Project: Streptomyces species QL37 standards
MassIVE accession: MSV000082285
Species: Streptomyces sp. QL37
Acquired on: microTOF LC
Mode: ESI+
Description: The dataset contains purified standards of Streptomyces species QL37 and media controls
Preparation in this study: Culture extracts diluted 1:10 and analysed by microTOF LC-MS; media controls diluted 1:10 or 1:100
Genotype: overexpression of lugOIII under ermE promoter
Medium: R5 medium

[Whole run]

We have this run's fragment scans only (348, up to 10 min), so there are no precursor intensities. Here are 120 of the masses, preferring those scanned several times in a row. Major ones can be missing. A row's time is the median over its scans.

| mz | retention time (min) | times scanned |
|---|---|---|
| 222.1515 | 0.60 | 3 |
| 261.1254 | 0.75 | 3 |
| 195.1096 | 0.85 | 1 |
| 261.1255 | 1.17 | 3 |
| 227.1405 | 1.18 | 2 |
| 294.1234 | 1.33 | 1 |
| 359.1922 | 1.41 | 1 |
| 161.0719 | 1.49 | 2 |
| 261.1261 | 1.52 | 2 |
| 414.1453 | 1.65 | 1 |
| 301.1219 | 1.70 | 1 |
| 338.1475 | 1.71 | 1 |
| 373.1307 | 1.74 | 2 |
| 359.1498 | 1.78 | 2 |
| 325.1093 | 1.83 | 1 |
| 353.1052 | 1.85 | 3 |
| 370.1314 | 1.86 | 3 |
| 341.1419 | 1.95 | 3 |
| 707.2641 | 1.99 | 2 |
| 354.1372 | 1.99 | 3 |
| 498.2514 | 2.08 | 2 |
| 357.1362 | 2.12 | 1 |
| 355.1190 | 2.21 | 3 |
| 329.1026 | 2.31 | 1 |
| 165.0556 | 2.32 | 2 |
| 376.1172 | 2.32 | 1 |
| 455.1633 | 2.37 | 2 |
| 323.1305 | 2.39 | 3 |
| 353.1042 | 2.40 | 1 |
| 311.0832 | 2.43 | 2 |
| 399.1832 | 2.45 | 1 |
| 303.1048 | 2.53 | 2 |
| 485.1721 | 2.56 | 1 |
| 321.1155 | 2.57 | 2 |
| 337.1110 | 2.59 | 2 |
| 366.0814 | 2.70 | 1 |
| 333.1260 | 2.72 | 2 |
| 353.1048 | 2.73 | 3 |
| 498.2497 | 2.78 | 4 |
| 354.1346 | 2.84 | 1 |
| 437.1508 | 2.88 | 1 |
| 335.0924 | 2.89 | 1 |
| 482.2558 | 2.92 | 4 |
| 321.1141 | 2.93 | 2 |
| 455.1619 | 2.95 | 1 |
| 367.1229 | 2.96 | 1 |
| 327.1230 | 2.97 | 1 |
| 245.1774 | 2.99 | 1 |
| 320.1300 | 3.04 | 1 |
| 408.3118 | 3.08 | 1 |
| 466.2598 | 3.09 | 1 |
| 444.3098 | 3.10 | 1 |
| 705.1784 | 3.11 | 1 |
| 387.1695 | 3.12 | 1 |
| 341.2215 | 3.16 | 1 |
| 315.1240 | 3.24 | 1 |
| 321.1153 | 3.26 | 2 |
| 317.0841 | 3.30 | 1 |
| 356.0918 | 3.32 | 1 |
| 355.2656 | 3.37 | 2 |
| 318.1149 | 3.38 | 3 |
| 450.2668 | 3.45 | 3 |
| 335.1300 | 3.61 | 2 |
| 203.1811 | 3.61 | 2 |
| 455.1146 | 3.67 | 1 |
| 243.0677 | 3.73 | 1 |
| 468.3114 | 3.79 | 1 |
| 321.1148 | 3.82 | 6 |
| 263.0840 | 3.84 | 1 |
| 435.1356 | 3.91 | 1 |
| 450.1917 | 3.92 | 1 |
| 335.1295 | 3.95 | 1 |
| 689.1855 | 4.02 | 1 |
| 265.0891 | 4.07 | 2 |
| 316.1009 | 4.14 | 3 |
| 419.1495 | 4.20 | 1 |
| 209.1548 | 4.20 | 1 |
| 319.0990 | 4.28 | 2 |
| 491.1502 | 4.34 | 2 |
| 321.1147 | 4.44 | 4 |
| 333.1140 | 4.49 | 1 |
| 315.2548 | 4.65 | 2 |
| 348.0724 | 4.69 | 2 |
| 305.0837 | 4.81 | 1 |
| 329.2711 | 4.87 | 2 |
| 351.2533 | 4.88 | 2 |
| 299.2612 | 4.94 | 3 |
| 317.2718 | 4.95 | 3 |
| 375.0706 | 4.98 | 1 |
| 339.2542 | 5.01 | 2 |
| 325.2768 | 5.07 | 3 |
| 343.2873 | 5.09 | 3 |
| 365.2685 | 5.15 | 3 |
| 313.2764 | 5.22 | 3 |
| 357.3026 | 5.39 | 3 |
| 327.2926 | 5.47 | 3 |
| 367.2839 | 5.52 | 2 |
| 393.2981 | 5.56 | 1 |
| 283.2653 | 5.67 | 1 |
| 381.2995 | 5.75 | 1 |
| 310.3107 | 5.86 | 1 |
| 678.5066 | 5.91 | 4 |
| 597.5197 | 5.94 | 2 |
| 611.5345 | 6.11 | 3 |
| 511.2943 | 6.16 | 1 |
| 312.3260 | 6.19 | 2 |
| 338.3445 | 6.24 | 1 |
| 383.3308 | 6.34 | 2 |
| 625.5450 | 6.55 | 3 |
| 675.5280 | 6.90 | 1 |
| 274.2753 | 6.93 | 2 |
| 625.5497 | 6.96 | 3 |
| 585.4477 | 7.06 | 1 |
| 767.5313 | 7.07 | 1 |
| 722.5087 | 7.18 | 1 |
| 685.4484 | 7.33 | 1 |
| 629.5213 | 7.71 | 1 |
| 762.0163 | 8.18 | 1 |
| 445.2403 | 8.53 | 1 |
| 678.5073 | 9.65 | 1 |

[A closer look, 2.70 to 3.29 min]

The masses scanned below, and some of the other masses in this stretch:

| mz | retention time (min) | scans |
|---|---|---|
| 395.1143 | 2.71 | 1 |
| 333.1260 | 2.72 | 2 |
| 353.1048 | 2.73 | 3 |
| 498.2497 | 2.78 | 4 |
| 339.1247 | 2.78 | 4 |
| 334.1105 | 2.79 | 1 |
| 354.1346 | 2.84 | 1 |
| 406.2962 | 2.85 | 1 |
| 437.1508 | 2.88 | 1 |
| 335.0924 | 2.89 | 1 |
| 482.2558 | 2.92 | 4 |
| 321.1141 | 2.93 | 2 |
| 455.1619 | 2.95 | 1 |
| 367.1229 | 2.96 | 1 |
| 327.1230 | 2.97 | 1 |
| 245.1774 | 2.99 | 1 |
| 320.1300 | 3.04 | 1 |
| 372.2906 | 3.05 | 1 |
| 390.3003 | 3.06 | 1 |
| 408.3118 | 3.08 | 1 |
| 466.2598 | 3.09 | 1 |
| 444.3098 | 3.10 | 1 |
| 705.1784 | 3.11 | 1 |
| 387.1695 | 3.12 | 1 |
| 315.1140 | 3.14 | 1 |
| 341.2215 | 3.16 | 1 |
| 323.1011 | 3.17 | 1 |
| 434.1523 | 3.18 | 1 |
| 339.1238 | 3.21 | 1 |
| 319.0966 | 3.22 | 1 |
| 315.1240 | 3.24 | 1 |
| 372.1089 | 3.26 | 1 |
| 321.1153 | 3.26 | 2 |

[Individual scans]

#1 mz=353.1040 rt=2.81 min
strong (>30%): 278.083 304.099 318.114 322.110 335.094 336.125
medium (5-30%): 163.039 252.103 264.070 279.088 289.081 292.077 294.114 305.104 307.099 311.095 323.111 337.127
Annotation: The ion is C20H17O6+. Some main peaks are unassigned, so the spectrum may be mixed.

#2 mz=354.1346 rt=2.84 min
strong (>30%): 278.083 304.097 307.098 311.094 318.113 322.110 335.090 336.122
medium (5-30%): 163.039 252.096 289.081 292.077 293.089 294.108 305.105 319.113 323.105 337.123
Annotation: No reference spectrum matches. Tentative formulas, best first: C19H21N3O2P+, score 0.19. Precursor loses H2O to 336.122, 2 H2O to 318.113.

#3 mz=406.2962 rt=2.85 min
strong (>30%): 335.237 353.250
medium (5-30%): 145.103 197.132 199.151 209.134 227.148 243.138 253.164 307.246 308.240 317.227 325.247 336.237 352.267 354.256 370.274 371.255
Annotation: Tentatively CC(CCC(N)=O)C1CCC2C3C(O)CC4CC(O)CCC4(C)C3CC(=O)C12C (C24H39NO4, [M+H]+). Likely class: Steroids and steroid derivatives.
Peak formulas, by exact mass:
- 371.255: C24H35O3+ (loss of H2O + NH3)
- 370.274: C24H36NO2+ (loss of 2 H2O)
- 353.250: C24H33O2+ (loss of 2 H2O + NH3)
- 352.267: C24H34NO+ (loss of 3 H2O)
- 335.237: C24H31O+
- 317.227: C24H29+
- 308.240: C22H30N+
- 209.134: C16H17+
- 197.132: C15H17+
- 145.103: C11H13+
Ranked candidates for C24H39NO4 [M+H]+:
- CC(CCC(N)=O)C1CCC2C3C(O)CC4CC(O)CCC4(C)C3CC(=O)C12C: 0.51
- something else: 0.49

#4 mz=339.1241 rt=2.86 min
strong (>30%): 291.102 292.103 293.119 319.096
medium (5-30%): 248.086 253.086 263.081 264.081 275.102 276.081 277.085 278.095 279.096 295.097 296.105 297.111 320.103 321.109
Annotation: C20H19O5+; most likely C20H18O5 as [M+H]+. No structure assigned.
Peak formulas, by exact mass:
- 321.109: C20H17O4+ (loss of H2O)
- 297.111: C18H17O4+ (loss of C2H2O)
- 295.097: C18H15O4+ (loss of C2H4O)
- 293.119: C19H17O3+ (loss of CH2O2)
- 291.102: C19H15O3+ (loss of CH4O2)
- 277.085: C18H13O3+ (loss of C2H6O2)
- 253.086: C16H13O3+ (loss of C4H6O2)

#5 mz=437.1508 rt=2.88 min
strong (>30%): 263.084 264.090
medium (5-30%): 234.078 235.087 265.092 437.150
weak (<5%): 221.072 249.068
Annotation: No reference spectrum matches. Tentative formulas, best first: C19H25N4O6S+, score 0.18.

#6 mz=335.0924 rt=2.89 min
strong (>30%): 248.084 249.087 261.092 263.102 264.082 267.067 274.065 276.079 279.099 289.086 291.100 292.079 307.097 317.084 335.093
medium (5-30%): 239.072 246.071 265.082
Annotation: The ion is C20H15O5+.
Peak formulas, by exact mass:
- 335.093: precursor
- 317.084: C20H13O4+ (loss of H2O)
- 307.097: C19H15O4+ (loss of CO)
- 291.100: C19H15O3+ (loss of CO2)
- 289.086: C19H13O3+ (loss of CH2O2)
- 279.099: C18H15O3+ (loss of C2O2)
- 267.067: C16H11O4+ (loss of C4H4O)
- 261.092: C18H13O2+ (loss of C2H2O3)
- 239.072: C15H11O3+ (loss of C5H4O2)

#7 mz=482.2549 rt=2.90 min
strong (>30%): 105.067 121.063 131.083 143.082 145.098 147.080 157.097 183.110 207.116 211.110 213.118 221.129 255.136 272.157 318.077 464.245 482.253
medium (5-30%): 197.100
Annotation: Ion formula probably C28H36NO6+. This scan alone may not settle the call.
Peak formulas, by exact mass:
- 482.253: precursor
- 464.245: C28H34NO5+ (loss of H2O)
- 255.136: C17H19O2+
- 211.110: C15H15O+
- 207.116: C16H15+
- 197.100: C7H17O6+
- 147.080: C10H11O+
- 121.063: C8H9O+

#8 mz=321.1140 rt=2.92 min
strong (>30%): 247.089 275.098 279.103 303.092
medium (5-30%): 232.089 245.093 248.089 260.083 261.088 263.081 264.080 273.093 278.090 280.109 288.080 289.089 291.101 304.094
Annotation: Ion formula probably C20H17O4+. This scan alone may not settle the call. Some main peaks are unassigned, so the spectrum may be mixed.

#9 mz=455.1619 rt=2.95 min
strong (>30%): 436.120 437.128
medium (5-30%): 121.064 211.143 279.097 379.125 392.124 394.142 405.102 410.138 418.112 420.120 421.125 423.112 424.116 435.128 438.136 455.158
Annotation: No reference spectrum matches. Tentative formulas, best first: C19H27N4O7S+, score 0.35; C27H23N2O5+, score 0.15. Precursor loses NH3 to 438.136, H2O + NH3 to 420.120, CH3NO to 410.138.

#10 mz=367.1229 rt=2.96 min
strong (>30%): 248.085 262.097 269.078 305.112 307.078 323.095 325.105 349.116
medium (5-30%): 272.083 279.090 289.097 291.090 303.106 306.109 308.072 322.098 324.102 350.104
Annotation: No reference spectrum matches. No confident formula. Precursor loses CH3NO to 322.098, CH2O2 + H2O to 303.106.

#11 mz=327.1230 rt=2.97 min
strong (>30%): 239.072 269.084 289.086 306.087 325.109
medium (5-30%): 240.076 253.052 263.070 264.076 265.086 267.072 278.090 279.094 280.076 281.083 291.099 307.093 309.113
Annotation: Ion formula probably C19H19O5+.
Peak formulas, by exact mass:
- 309.113: C19H17O4+ (loss of H2O)
- 291.099: C19H15O3+ (loss of 2 H2O)
- 281.083: C17H13O4+ (loss of C2H6O)
- 269.084: C16H13O4+ (loss of C3H6O)
- 265.086: C17H13O3+ (loss of C2H6O2)
- 263.070: C17H11O3+
- 253.052: C15H9O4+ (loss of C4H10O)
- 239.072: C15H11O3+ (loss of C4H8O2)

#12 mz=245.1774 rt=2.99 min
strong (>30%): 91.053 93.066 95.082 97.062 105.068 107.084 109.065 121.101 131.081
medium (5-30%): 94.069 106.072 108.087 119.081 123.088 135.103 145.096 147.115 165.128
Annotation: The ion is C13H25O4+. This ion alone may not settle the call.
Peak formulas, by exact mass:
- 165.128: C11H17O+
- 147.115: C11H15+
- 135.103: C6H15O3+ (loss of C7H10O)
- 121.101: C9H13+
- 109.065: C7H9O+
- 107.084: C8H11+
- 105.068: C8H9+
- 91.053: C7H7+

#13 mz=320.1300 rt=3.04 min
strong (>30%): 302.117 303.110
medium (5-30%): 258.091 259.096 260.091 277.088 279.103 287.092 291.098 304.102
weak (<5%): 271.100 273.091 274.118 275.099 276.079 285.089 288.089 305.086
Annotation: Ion formula probably C20H18NO3+.
Peak formulas, by exact mass:
- 302.117: C20H16NO2+ (loss of H2O)
- 279.103: C18H15O3+ (loss of C2H3N)
- 277.088: C18H13O3+ (loss of C2H5N)
- 258.091: C18H12NO+ (loss of C2H6O2)

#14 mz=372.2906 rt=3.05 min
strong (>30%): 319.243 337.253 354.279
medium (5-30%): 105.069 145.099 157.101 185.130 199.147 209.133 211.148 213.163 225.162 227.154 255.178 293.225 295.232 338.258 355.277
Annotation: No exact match. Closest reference: glycocholic acid, CC(CCC(=O)NCC(=O)O)C1CCC2C3C(O)CC4CC(O)CCC4(C)C3CC(O)C12C ([M+H-2H2O]+ 430.2952), shifted by -58.0055 (-C2H2O2). (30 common, 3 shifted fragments) That gives C24H38NO2+. Treat the relationship as a lead only.
Peak formulas, by exact mass:
- 354.279: C24H36NO+ (loss of H2O)
- 337.253: C24H33O+ (loss of H2O + NH3)
- 319.243: C24H31+ (loss of 2 H2O + NH3)
- 293.225: C22H29+
- 225.162: C17H21+ (loss of C7H17NO2)
- 213.163: C16H21+ (loss of C8H17NO2)
- 211.148: C16H19+ (loss of C8H19NO2)
- 199.147: C15H19+ (loss of C9H19NO2)
- 157.101: C12H13+
- 145.099: C11H13+

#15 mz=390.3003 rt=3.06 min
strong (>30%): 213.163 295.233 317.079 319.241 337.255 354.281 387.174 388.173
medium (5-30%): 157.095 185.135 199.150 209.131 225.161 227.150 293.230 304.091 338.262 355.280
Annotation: Ion formula probably C24H40NO3+.
Peak formulas, by exact mass:
- 354.281: C24H36NO+ (loss of 2 H2O)
- 337.255: C24H33O+ (loss of 2 H2O + NH3)
- 319.241: C24H31+
- 213.163: C16H21+ (loss of C8H19NO3)
- 209.131: C16H17+
- 199.150: C15H19+ (loss of C9H21NO3)
- 185.135: C14H17+
Ranked candidates:
- CC(CCC(N)=O)C1CCC2C3C(O)CC4CC(O)CCC4(C)C3CC(O)C12C as [M+H-H2O]+: 0.20
- CC(CCC(N)=O)C1CCC2C3C(=O)CC4CC(O)CCC4(C)C3CCC12C as [M+H]+: 0.03
- something else: 0.77

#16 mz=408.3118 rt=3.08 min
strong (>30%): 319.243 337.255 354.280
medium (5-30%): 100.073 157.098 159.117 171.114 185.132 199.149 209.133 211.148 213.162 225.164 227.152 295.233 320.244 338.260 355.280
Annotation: C24H42NO4+; most likely C24H41NO4 as [M+H]+. No structure assigned. Likely class: Steroids and steroid derivatives.
Peak formulas, by exact mass:
- 354.280: C24H36NO+ (loss of 3 H2O)
- 337.255: C24H33O+
- 319.243: C24H31+
- 213.162: C16H21+
- 211.148: C16H19+
- 209.133: C16H17+
- 199.149: C15H19+
- 185.132: C14H17+
- 159.117: C12H15+
Ranked candidates for C24H41NO4 [M+H]+:
- CC(CCC(N)=O)C1CCC2C3C(O)CC4CC(O)CCC4(C)C3CC(O)C12C: 0.45
- CC(CCC(=O)O)C1CCC2C3C(O)CC4CC(N)CCC4(C)C3CC(O)C12C: 0.05
- something else: 0.50

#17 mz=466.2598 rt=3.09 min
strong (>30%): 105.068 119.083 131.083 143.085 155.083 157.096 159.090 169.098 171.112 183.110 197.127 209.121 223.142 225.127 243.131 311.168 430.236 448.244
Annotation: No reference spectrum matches. No confident formula. Precursor loses H2O to 448.244, 2 H2O to 430.236.

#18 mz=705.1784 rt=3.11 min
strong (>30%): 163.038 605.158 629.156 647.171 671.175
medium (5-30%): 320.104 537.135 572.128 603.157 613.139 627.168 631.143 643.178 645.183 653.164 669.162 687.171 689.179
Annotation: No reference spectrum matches. Tentative formulas, best first: C29H34N2NaO17+, score 0.09.

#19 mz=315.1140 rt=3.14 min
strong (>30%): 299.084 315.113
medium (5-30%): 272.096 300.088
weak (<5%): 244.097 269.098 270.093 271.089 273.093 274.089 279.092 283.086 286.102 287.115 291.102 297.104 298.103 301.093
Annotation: C20H15N2O2+; most likely C20H14N2O2 as [M+H]+. No structure assigned.
Peak formulas, by exact mass:
- 315.113: precursor
- 299.084: C19H11N2O2+ (loss of CH4)
- 297.104: C20H13N2O+ (loss of H2O)
- 287.115: C19H15N2O+ (loss of CO)
- 283.086: C19H11N2O+ (loss of CH4O)
- 279.092: C20H11N2+ (loss of 2 H2O)
- 274.089: C18H12NO2+ (loss of C2H3N)
- 273.093: C19H13O2+ (loss of CH2N2)
- 271.089: C18H11N2O+ (loss of C2H4O)
- 270.093: C19H12NO+ (loss of CH3NO)

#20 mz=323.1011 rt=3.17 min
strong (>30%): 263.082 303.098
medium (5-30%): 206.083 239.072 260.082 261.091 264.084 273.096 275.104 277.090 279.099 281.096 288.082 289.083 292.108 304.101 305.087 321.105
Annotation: Likely iron adduct ion: FeC12H27O4S+.

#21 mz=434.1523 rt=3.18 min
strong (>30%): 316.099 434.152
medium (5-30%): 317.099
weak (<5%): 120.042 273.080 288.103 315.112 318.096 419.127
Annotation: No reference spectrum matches. Tentative formulas, best first: C27H20N3O3+, score 0.35; C24H24N3O3S+, score 0.12.

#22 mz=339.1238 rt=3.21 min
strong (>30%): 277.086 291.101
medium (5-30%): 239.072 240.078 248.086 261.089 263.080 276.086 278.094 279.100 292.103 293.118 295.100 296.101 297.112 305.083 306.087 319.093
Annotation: C20H19O5+; most likely C20H18O5 as [M+H]+. No structure assigned.
Peak formulas, by exact mass:
- 305.083: C19H13O4+
- 297.112: C18H17O4+ (loss of C2H2O)
- 293.118: C19H17O3+ (loss of CH2O2)
- 291.101: C19H15O3+ (loss of CH4O2)
- 279.100: C18H15O3+ (loss of C2H4O2)
- 277.086: C18H13O3+ (loss of C2H6O2)
- 261.089: C18H13O2+ (loss of C2H6O3)
- 239.072: C15H11O3+ (loss of C5H8O2)

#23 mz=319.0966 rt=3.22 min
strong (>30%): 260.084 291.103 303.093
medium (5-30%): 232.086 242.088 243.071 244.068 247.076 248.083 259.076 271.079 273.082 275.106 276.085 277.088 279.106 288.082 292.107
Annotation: The ion is C20H15O4+. This scan alone may not settle the call.
Peak formulas, by exact mass:
- 291.103: C19H15O3+ (loss of CO)
- 277.088: C18H13O3+ (loss of C2H2O)
- 275.106: C19H15O2+ (loss of CO2)
- 259.076: C18H11O2+ (loss of C2H4O2)
- 247.076: C17H11O2+ (loss of C3H4O2)

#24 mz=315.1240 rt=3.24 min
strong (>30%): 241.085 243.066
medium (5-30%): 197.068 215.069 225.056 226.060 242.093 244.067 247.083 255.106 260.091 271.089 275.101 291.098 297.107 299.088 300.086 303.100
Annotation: Ion formula probably C18H19O5+. This scan alone may not settle the call.
Peak formulas, by exact mass:
- 299.088: C17H15O5+ (loss of CH4)
- 243.066: C14H11O4+ (loss of C4H8O)
- 241.085: C15H13O3+ (loss of C3H6O2)
- 225.056: C14H9O3+ (loss of C4H10O2)
- 215.069: C13H11O3+ (loss of C5H8O2)

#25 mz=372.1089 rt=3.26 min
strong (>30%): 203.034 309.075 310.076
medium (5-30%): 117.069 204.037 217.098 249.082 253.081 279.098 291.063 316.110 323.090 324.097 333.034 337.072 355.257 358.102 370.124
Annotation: Ion formula probably C19H18NO7+.
Peak formulas, by exact mass:
- 337.072: C19H13O6+ (loss of H2O + NH3)
- 309.075: C18H13O5+ (loss of CH5NO2)
- 291.063: C18H11O4+
- 203.034: C11H7O4+ (loss of C8H11NO3)
- 117.069: C9H9+

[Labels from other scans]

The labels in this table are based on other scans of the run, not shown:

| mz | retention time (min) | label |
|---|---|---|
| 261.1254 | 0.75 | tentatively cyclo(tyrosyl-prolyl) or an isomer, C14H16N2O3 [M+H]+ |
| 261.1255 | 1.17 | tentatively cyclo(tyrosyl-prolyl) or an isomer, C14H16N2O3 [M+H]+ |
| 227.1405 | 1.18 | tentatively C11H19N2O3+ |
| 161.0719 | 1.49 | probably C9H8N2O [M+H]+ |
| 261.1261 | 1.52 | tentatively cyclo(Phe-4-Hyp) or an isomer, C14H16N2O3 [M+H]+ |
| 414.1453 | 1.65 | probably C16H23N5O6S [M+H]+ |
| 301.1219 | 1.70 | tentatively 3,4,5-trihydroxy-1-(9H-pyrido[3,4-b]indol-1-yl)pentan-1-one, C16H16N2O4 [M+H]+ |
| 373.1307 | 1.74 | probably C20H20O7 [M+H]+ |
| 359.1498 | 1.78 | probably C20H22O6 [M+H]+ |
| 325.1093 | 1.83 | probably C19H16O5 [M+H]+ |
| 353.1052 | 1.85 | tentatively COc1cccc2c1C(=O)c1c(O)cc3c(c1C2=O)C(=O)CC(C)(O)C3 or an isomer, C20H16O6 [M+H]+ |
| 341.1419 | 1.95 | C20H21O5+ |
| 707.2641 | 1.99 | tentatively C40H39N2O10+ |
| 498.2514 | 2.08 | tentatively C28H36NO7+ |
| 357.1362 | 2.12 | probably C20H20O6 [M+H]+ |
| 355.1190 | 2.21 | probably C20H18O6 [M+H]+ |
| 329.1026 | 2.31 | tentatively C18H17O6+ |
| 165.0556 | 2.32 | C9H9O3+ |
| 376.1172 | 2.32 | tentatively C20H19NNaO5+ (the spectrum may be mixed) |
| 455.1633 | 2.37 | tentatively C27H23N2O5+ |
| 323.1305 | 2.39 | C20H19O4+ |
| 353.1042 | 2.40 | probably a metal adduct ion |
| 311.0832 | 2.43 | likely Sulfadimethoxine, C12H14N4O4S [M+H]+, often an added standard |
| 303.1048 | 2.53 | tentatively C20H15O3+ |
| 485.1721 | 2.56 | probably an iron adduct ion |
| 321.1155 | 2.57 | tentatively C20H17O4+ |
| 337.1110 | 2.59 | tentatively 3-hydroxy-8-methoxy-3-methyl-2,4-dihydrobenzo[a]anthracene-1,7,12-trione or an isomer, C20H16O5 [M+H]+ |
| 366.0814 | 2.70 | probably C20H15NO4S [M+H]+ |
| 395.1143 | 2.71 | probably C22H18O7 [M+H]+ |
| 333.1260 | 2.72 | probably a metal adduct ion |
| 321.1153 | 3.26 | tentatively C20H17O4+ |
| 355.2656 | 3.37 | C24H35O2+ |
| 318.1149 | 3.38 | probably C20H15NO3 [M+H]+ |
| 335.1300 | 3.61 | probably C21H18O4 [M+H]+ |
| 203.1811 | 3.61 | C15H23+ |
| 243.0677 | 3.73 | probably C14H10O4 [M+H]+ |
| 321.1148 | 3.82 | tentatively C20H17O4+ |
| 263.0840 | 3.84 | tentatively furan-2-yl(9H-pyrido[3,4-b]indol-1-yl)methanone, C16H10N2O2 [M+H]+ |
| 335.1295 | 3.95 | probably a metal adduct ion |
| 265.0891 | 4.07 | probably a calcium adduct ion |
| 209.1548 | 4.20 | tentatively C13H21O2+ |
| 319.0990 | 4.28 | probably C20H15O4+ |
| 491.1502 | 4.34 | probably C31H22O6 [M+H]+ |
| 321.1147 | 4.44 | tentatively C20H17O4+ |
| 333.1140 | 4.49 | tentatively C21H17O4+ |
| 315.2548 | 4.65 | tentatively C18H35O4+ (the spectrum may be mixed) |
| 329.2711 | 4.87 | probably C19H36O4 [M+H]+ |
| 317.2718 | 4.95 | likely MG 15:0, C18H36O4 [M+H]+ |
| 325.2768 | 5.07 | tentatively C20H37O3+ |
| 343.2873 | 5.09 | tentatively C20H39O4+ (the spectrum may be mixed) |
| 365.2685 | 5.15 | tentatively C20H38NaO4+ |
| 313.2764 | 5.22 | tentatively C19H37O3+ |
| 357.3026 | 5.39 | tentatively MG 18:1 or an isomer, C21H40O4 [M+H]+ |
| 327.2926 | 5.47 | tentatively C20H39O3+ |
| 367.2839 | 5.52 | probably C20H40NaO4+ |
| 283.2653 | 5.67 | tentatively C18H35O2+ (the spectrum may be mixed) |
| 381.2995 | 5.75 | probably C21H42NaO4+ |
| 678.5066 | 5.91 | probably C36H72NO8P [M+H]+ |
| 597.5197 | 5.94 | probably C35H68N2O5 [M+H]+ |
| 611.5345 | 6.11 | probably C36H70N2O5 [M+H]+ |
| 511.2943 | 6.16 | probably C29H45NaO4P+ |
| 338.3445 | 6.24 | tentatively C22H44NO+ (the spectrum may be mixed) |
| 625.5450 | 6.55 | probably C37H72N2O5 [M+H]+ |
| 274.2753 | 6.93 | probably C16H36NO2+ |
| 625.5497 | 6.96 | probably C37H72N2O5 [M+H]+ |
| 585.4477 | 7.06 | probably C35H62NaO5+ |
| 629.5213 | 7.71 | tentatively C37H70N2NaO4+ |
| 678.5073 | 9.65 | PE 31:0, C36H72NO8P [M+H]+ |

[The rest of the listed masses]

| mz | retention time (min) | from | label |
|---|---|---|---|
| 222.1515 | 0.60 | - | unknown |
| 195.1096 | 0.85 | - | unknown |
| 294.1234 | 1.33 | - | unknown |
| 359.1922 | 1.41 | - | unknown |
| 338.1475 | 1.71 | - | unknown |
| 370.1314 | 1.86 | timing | probably [M+NH4]+ of the molecule that gives 353.1052 (C20H16O6) |
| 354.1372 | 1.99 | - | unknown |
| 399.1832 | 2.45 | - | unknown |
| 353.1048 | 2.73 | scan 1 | probably C20H17O6+ (the spectrum may be mixed) |
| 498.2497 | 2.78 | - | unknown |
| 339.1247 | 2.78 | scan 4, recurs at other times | probably C20H18O5 [M+H]+ (perhaps background, or a peak's tail) |
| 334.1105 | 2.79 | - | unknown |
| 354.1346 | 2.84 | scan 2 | unknown |
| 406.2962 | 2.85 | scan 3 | tentatively CC(CCC(N)=O)C1CCC2C3C(O)CC4CC(O)CCC4(C)C3CC(=O)C12C, C24H39NO4 [M+H]+ |
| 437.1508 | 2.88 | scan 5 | unknown |
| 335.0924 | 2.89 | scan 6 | C20H15O5+ |
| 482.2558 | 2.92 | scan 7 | tentatively C28H36NO6+ |
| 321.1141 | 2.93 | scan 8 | tentatively C20H17O4+ (the spectrum may be mixed) |
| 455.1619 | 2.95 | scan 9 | unknown |
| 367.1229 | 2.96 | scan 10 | unknown |
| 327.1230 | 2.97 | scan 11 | tentatively C19H19O5+ |
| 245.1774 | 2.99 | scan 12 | probably C13H25O4+ |
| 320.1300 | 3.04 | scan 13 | tentatively C20H18NO3+ |
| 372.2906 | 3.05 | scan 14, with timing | probably [M+H-2H2O]+ of the molecule that gives 408.3118 (C24H41NO4) |
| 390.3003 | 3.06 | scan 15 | tentatively C24H40NO3+ |
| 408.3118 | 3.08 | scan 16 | probably C24H41NO4 [M+H]+ |
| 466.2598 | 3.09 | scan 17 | unknown |
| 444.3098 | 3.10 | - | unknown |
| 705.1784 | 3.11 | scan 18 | unknown |
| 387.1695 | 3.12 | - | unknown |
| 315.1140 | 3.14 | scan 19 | probably C20H14N2O2 [M+H]+ |
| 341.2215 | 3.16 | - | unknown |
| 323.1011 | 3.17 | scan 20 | probably an iron adduct ion |
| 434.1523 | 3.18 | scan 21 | unknown |
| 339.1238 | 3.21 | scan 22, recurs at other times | probably C20H18O5 [M+H]+ (perhaps background, or a peak's tail) |
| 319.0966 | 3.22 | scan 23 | probably C20H15O4+ |
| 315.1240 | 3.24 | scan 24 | tentatively C18H19O5+ |
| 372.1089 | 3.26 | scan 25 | tentatively C19H18NO7+ |
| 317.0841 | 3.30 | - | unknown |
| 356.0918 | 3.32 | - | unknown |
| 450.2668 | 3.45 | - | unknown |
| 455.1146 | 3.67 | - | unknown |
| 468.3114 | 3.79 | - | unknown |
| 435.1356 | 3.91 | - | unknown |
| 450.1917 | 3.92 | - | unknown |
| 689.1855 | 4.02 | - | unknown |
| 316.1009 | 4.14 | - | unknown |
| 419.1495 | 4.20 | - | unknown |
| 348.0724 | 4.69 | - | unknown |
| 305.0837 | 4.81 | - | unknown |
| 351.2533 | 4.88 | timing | probably [M+Na]+ of the molecule that gives 329.2711 (C19H36O4) |
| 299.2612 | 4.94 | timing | probably [M+H-H2O]+ of the molecule that gives 317.2718 (likely MG 15:0) |
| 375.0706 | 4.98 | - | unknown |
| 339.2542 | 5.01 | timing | probably [M+Na]+ of the molecule that gives 317.2718 (likely MG 15:0) |
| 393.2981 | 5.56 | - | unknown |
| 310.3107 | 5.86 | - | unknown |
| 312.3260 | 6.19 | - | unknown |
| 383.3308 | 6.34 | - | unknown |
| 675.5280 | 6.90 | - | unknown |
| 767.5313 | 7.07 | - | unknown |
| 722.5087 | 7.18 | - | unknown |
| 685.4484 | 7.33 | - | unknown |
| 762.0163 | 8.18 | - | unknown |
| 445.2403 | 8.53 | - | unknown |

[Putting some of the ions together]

- At 1.85 min, 2 masses probably come from one molecule, tentatively COc1cccc2c1C(=O)c1c(O)cc3c(c1C2=O)C(=O)CC(C)(O)C3 or an isomer (C20H16O6): 353.1052 [M+H]+ and 370.1314 [M+NH4]+.
- At 3.08 min, 2 masses probably come from one molecule, C24H41NO4: 408.3118 [M+H]+ and 372.2906 [M+H-2H2O]+.
- At 4.87 min, 2 masses probably come from one molecule, C19H36O4: 329.2711 [M+H]+ and 351.2533 [M+Na]+.
- At 4.95 min, 3 masses probably come from one molecule, likely MG 15:0 (C18H36O4): 317.2718 [M+H]+, 339.2542 [M+Na]+ and 299.2612 [M+H-H2O]+.